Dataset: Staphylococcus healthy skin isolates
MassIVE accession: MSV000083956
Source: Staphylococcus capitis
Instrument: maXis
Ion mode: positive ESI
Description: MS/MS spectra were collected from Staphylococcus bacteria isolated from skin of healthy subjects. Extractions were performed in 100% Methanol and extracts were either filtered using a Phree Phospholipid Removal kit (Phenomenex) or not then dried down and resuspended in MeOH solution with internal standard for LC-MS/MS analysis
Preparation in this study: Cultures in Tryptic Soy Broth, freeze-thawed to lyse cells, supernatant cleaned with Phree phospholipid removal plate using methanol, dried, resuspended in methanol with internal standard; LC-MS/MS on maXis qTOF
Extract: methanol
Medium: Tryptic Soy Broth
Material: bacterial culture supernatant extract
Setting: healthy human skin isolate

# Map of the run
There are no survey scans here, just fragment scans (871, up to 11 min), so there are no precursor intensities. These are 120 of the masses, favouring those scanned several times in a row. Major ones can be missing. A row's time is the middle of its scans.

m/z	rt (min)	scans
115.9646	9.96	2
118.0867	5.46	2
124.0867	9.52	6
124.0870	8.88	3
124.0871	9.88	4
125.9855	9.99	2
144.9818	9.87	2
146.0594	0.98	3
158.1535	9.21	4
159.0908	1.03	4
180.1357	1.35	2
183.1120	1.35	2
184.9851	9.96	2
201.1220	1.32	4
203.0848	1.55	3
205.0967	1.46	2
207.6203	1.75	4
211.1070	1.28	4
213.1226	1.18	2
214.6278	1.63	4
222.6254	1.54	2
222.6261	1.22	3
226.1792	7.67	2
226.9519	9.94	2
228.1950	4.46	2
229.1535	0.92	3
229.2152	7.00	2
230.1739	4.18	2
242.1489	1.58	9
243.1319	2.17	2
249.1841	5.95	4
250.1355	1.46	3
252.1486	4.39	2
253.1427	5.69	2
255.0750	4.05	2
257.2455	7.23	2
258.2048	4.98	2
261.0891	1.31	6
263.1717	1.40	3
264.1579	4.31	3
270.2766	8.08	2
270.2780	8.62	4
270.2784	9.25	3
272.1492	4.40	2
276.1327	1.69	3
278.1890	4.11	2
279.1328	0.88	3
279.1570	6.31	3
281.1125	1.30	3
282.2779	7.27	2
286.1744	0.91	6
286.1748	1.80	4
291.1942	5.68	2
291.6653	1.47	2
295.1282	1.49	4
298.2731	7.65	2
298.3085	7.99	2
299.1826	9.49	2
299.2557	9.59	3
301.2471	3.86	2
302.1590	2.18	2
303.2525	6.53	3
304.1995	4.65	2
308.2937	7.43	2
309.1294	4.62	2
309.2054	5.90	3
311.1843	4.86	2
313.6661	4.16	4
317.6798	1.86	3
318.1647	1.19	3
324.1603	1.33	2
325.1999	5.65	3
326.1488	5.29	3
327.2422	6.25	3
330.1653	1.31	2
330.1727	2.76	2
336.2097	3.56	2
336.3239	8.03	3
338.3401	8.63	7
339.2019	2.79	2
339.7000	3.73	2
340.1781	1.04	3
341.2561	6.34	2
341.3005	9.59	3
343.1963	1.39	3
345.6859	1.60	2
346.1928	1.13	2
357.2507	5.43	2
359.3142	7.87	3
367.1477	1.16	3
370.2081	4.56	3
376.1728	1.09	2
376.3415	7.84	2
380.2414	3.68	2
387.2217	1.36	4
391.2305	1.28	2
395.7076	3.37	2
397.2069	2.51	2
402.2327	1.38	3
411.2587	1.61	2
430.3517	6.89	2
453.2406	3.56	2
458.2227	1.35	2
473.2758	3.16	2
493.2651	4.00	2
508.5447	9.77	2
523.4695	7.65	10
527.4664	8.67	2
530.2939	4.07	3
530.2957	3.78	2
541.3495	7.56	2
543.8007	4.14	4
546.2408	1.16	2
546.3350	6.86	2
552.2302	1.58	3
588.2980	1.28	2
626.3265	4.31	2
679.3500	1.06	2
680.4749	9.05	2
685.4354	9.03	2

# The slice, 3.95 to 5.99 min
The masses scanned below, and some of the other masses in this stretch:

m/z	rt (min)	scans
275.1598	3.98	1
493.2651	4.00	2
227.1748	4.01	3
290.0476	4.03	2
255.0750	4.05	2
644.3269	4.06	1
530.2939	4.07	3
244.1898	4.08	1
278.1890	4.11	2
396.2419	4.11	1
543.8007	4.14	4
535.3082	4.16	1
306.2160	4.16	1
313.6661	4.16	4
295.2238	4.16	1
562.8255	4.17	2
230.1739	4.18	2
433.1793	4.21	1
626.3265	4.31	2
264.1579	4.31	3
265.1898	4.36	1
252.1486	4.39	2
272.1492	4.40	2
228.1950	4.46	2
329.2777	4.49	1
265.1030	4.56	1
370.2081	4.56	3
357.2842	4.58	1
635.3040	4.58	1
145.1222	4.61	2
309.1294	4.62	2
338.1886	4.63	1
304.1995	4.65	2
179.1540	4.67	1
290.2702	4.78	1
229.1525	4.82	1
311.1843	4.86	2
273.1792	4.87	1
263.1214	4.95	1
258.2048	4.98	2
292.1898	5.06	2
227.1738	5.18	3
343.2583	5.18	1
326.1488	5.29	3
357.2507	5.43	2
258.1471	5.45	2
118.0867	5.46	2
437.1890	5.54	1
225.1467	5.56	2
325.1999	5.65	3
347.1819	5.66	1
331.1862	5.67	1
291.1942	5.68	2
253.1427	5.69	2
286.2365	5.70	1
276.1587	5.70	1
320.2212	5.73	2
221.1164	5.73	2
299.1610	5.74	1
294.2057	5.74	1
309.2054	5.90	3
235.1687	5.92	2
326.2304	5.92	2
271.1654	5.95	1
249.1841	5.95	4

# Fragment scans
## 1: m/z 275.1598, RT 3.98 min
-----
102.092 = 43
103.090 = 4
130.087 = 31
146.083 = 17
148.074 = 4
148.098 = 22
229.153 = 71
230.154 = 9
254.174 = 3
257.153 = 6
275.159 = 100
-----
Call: Likely formula C12H22N2O5 ([M+H]+, ion C12H23N2O5+). Confidence 0.87. Class: Carboxylic acids and derivatives.
Annotated peaks:
102.092 C5H12NO+
130.087 C6H12NO2+
148.098 C6H14NO3+
229.153 C11H21N2O3+ (loss of CH2O2)
275.159 C12H23N2O5+ precursor

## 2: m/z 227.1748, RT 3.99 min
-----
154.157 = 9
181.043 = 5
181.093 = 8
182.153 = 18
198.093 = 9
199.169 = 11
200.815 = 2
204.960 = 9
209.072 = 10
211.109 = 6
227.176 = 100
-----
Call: Best ion formula, uncertain: C12H23N2O2+.

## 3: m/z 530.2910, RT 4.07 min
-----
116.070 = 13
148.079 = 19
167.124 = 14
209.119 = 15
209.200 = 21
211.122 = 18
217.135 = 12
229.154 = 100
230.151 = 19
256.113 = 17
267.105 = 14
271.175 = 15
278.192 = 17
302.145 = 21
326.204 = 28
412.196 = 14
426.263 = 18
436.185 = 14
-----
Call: Low-mass fragments fit 116.070 C5H10NO2+. Formula: undetermined. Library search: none.

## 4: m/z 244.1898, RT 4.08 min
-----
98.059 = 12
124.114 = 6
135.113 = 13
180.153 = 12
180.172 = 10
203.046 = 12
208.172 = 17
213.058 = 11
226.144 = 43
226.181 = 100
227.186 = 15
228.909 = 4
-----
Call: Likely formula C13H25NO3 ([M+H]+, ion C13H26NO3+).

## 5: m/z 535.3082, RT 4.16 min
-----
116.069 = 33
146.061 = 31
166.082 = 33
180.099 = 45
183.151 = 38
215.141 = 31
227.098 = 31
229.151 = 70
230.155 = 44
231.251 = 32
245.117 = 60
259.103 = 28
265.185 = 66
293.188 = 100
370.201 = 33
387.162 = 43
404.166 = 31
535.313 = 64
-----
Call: Low-mass fragments fit 116.069 C5H10NO2+. Formula: undetermined. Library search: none.

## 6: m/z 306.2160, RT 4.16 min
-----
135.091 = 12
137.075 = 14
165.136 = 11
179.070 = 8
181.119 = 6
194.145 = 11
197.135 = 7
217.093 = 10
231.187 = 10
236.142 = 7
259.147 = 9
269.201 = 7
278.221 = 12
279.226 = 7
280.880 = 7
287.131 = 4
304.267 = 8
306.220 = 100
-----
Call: Neutral losses: CO to 278.221, C2H5NO2 to 231.187. Formula: undetermined. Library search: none.

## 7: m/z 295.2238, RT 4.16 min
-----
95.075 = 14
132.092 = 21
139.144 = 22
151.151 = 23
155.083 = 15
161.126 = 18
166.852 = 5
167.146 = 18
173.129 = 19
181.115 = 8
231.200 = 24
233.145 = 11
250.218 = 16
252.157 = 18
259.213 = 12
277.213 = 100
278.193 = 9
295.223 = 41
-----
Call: Neutral losses: H2O to 277.213. Candidate ion formulas, none certain: C18H31O3+ 0.31. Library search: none.

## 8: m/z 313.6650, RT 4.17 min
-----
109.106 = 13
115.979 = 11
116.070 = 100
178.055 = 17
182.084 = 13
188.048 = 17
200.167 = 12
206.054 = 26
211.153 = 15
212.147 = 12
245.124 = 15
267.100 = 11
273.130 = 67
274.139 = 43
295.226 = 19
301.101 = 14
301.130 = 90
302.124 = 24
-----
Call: Formula: undetermined. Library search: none.

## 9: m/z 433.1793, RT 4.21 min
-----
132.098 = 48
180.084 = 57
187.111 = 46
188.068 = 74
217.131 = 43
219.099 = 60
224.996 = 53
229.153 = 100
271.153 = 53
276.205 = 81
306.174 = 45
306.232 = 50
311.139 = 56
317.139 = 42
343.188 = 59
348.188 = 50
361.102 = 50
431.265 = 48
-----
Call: Candidate ion formulas, none certain: C22H29N2O5S+ 0.41. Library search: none.

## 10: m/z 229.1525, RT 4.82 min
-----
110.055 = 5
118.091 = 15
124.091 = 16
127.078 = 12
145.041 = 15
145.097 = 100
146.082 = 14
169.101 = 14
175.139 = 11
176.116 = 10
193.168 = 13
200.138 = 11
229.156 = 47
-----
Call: Candidate ion formulas, none certain: C11H21N2O3+ 0.15. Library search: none.

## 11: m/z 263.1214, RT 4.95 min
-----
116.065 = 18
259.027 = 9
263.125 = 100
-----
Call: Best ion formula, uncertain: C13H20NaO4+. This ion alone may not settle the call.

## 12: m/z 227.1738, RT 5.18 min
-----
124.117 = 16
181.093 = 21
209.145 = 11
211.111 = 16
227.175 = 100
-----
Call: Best ion formula, uncertain: C12H23N2O2+. Possibly formed in the source.

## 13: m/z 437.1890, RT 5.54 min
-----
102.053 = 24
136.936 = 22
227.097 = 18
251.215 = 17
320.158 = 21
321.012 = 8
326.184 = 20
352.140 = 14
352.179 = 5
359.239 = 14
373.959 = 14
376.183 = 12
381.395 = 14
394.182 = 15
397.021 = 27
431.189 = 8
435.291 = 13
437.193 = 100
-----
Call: Neutral losses: HNCO to 394.182. Low-mass fragments fit 102.053 C4H8NO2+. Formula: undetermined. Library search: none.

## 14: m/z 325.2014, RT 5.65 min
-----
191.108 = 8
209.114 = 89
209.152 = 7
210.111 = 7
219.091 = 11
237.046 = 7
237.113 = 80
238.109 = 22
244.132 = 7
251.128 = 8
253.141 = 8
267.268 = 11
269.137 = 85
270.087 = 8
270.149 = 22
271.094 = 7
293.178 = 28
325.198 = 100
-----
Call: Likely formula C18H28O5 ([M+H]+, ion C18H29O5+). A better scan would help confirm this. Confidence 0.77.
Annotated peaks:
191.108 C12H15O2+
209.152 C13H21O2+
237.113 C13H17O4+ (loss of C5H12O)
251.128 C14H19O4+ (loss of C4H10O)
253.141 C14H21O4+ (loss of C4H8O)
269.137 C14H21O5+ (loss of C4H8)
325.198 C18H29O5+ precursor

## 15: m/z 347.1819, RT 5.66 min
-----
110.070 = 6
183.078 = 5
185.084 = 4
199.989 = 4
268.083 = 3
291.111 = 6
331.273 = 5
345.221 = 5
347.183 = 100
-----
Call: Elutes with scan 14, and together they fit one molecule, C18H28O5, as [M+H]+ there and [M+Na]+ here. So this ion is probably C18H28NaO5+.

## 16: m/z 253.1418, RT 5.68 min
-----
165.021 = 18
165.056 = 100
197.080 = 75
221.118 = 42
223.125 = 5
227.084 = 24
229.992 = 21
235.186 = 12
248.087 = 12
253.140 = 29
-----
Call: Best ion formula, uncertain: C14H21O4+. Confidence 0.50.
Annotated peaks:
165.056 C9H9O3+ (loss of C5H12O)
197.080 C10H13O4+ (loss of C4H8)
221.118 C13H17O3+ (loss of CH4O)
253.140 C14H21O4+ precursor
Structure candidates for C14H20O4 [M+H]+, most likely first:
methyl 4-butoxy-2-methoxy-6-methylbenzoate, CCCCOc1cc(C)c(C(=O)OC)c(OC)c1 (0.18)
ubiquinol, COc1c(O)c(C)c(CC=C(C)C)c(O)c1OC (0.03)
something else (0.79)

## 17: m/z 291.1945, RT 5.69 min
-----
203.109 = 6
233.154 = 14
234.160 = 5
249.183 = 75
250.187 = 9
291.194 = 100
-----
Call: Composition C18H27O3+; not identified further. A better scan would help confirm this. Confidence 0.92.
Annotated peaks:
233.154 C15H21O2+ (loss of C3H6O)
249.183 C16H25O2+ (loss of C2H2O)
291.194 C18H27O3+ precursor
Structure candidates for C18H26O3 [M+H]+, most likely first:
Octinoxate, CCCCC(CC)COC(=O)C=Cc1ccc(OC)cc1 (0.12)
COc1cc(C)c(OC(C)=O)c2c1C(C)CCC2C(C)C (0.03)
something else (0.85)

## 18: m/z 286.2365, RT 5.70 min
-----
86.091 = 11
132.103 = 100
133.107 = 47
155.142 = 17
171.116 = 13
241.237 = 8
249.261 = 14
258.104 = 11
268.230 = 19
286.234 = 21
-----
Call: Likely formula C16H31NO3 ([M+H]+, ion C16H32NO3+). A better scan would help confirm this. Confidence 0.88.
Annotated peaks:
132.103 C6H14NO2+
155.142 C10H19O+
Structure candidates for C16H31NO3 [M+H]+, most likely first:
2-(decanoylamino)hexanoic acid, CCCCCCCCCC(=O)NC(CCCC)C(=O)O (0.24)
Leu-C10:0, CCCCCCCCCC(=O)NC(CC(C)C)C(=O)O (0.11)
2-(decanoylamino)-3-methylpentanoic acid, CCCCCCCCCC(=O)NC(C(=O)O)C(C)CC (in silico) (0.05)
something else (0.60)

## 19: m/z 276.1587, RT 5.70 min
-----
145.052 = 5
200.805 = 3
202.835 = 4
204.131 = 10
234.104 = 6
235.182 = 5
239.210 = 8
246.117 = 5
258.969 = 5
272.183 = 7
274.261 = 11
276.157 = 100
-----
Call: Best ion formula, uncertain: C16H22NO3+. This ion alone may not settle the call.

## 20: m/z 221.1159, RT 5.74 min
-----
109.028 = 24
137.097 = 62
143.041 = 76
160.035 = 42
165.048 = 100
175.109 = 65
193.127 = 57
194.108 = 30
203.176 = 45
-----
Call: Neutral losses: CH2O2 to 175.109. Low-mass fragments fit 137.097 C9H13O+. Formula: undetermined. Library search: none.

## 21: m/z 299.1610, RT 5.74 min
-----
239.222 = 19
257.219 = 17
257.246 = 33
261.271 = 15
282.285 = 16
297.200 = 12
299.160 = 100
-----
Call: Best ion formula, uncertain: C17H24NaO3+. This ion alone may not settle the call.

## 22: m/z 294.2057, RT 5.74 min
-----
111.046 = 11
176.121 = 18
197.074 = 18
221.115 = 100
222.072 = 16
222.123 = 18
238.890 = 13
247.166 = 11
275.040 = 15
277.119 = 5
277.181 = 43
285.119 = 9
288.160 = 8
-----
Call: Best ion formula, uncertain: C17H28NO3+. Confidence 0.81.
Annotated peaks:
221.115 C13H17O3+ (loss of C4H11N)
277.181 C17H25O3+ (loss of NH3)

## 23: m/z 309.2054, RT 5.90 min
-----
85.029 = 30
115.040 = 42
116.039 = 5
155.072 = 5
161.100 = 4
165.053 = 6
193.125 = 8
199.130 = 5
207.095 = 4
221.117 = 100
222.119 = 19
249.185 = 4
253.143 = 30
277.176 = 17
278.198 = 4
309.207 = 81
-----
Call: Likely formula C18H28O4 ([M+H]+, ion C18H29O4+). Confidence 0.73.
Annotated peaks:
85.029 C4H5O2+
115.040 C5H7O3+
155.072 C8H11O3+
165.053 C9H9O3+
199.130 C11H19O3+
221.117 C13H17O3+ (loss of C5H12O)
249.185 C16H25O2+ (loss of C2H4O2)
253.143 C14H21O4+ (loss of C4H8)
309.207 C18H29O4+ precursor

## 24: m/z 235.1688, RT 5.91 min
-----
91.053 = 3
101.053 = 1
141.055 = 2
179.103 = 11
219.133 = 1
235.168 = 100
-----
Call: [M+H]+ of C15H22O2; best candidate, uncertain: heptyl 2-methylbenzoate, CCCCCCCOC(=O)c1ccccc1C.

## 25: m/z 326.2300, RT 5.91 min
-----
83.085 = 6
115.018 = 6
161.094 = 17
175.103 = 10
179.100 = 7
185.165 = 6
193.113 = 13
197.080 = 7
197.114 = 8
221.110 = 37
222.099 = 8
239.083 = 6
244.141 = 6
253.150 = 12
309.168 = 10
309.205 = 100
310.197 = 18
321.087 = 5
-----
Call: Comes out with scan 23, and the two masses fit one molecule, C18H28O4, as [M+H]+ there and [M+NH4]+ here. So this ion is probably C18H32NO4+.
Annotated peaks:
83.085 C6H11+
161.094 C11H13O+
197.080 C10H13O4+
309.205 C18H29O4+ (loss of NH3)

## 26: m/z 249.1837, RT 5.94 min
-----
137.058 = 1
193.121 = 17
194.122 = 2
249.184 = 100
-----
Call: Likely 3',5'-Bis(tert-butyl)-4'-hydroxyacetophenone, CC(=O)c1cc(C(C)(C)C)c(O)c(C(C)(C)C)c1 (C16H24O2, [M+H]+). Confidence 0.86.
Annotated peaks:
137.058 C8H9O2+
193.121 C12H17O2+ (piece *c1cc(C(C)=O)cc(C(C)(C)C)c1O)
249.184 C16H25O2+ precursor
Structure candidates for C16H24O2 [M+H]+, most likely first:
3',5'-Bis(tert-butyl)-4'-hydroxyacetophenone, CC(=O)c1cc(C(C)(C)C)c(O)c(C(C)(C)C)c1 (0.86)
1-(3,5-dibutyl-4-hydroxyphenyl)ethanone, CCCCc1cc(C(C)=O)cc(CCCC)c1O (0.04)
something else (0.10)

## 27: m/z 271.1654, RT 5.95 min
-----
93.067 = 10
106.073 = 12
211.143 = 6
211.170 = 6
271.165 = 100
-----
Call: Comes out with scan 26, and together they fit one molecule, C16H24O2, as [M+H]+ there and [M+Na]+ here. That would make the ion C16H24NaO2+.

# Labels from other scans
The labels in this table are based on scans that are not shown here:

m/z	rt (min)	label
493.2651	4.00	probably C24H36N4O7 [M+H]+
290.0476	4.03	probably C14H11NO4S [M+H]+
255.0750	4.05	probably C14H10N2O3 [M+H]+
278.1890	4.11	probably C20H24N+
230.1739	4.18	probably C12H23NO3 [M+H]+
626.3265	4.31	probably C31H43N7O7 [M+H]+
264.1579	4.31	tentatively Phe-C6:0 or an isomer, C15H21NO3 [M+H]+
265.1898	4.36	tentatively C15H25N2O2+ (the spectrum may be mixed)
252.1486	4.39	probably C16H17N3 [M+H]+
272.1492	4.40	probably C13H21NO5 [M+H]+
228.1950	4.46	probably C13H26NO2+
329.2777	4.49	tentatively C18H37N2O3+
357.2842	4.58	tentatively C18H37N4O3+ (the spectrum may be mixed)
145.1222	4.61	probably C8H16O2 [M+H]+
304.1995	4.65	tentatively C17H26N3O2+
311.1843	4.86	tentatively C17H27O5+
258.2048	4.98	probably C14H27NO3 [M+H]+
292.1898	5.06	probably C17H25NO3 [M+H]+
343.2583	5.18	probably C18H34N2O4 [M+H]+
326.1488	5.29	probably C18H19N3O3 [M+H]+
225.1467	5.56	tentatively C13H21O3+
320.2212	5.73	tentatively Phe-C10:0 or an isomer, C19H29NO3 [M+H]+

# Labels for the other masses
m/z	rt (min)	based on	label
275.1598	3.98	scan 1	probably C12H22N2O5 [M+H]+
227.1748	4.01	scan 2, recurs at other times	tentatively C12H23N2O2+ (perhaps background, or a peak's tail)
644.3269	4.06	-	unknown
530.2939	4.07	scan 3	unknown
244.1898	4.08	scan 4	probably C13H25NO3 [M+H]+
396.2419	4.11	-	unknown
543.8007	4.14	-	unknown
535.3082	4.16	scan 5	unknown
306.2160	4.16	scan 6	unknown
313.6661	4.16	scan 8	unknown
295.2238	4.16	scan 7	unknown
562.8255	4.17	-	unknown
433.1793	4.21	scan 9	unknown
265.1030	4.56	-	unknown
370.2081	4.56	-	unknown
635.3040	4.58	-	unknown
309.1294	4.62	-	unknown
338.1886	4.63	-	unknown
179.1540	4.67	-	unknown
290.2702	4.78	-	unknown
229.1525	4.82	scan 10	unknown
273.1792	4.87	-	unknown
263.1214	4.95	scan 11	tentatively C13H20NaO4+
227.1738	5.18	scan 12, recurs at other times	tentatively C12H23N2O2+ (perhaps background, or a peak's tail)
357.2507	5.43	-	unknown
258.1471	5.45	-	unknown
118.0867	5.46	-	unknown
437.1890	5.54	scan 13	unknown
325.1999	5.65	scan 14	probably C18H28O5 [M+H]+
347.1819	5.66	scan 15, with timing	probably [M+Na]+ of the molecule that gives 325.1999 (C18H28O5)
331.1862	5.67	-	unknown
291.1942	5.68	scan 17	probably C18H27O3+
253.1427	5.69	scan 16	tentatively C14H21O4+
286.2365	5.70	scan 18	probably C16H31NO3 [M+H]+
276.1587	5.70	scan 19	tentatively C16H22NO3+
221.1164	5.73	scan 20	unknown
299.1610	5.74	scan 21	tentatively C17H24NaO3+
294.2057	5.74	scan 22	tentatively C17H28NO3+
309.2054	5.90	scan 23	probably C18H28O4 [M+H]+
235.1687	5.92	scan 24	tentatively heptyl 2-methylbenzoate, C15H22O2 [M+H]+
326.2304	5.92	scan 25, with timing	probably [M+NH4]+ of the molecule that gives 309.2054 (C18H28O4)
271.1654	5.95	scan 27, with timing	probably [M+Na]+ of the molecule that gives 249.1841 (likely 3',5'-Bis(tert-butyl)-4'-hydroxyacetophenone), usually a lab contaminant
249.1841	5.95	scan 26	likely 3',5'-Bis(tert-butyl)-4'-hydroxyacetophenone, C16H24O2 [M+H]+, usually a lab contaminant

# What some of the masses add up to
- At 5.65 min, 2 masses probably come from one molecule, C18H28O5: 325.1999 [M+H]+ and 347.1819 [M+Na]+.
- At 5.90 min, 2 masses probably come from one molecule, C18H28O4: 309.2054 [M+H]+ and 326.2304 [M+NH4]+.
- At 5.95 min, 2 masses probably come from one molecule, likely 3',5'-Bis(tert-butyl)-4'-hydroxyacetophenone (C16H24O2), usually a lab contaminant: 249.1841 [M+H]+ and 271.1654 [M+Na]+.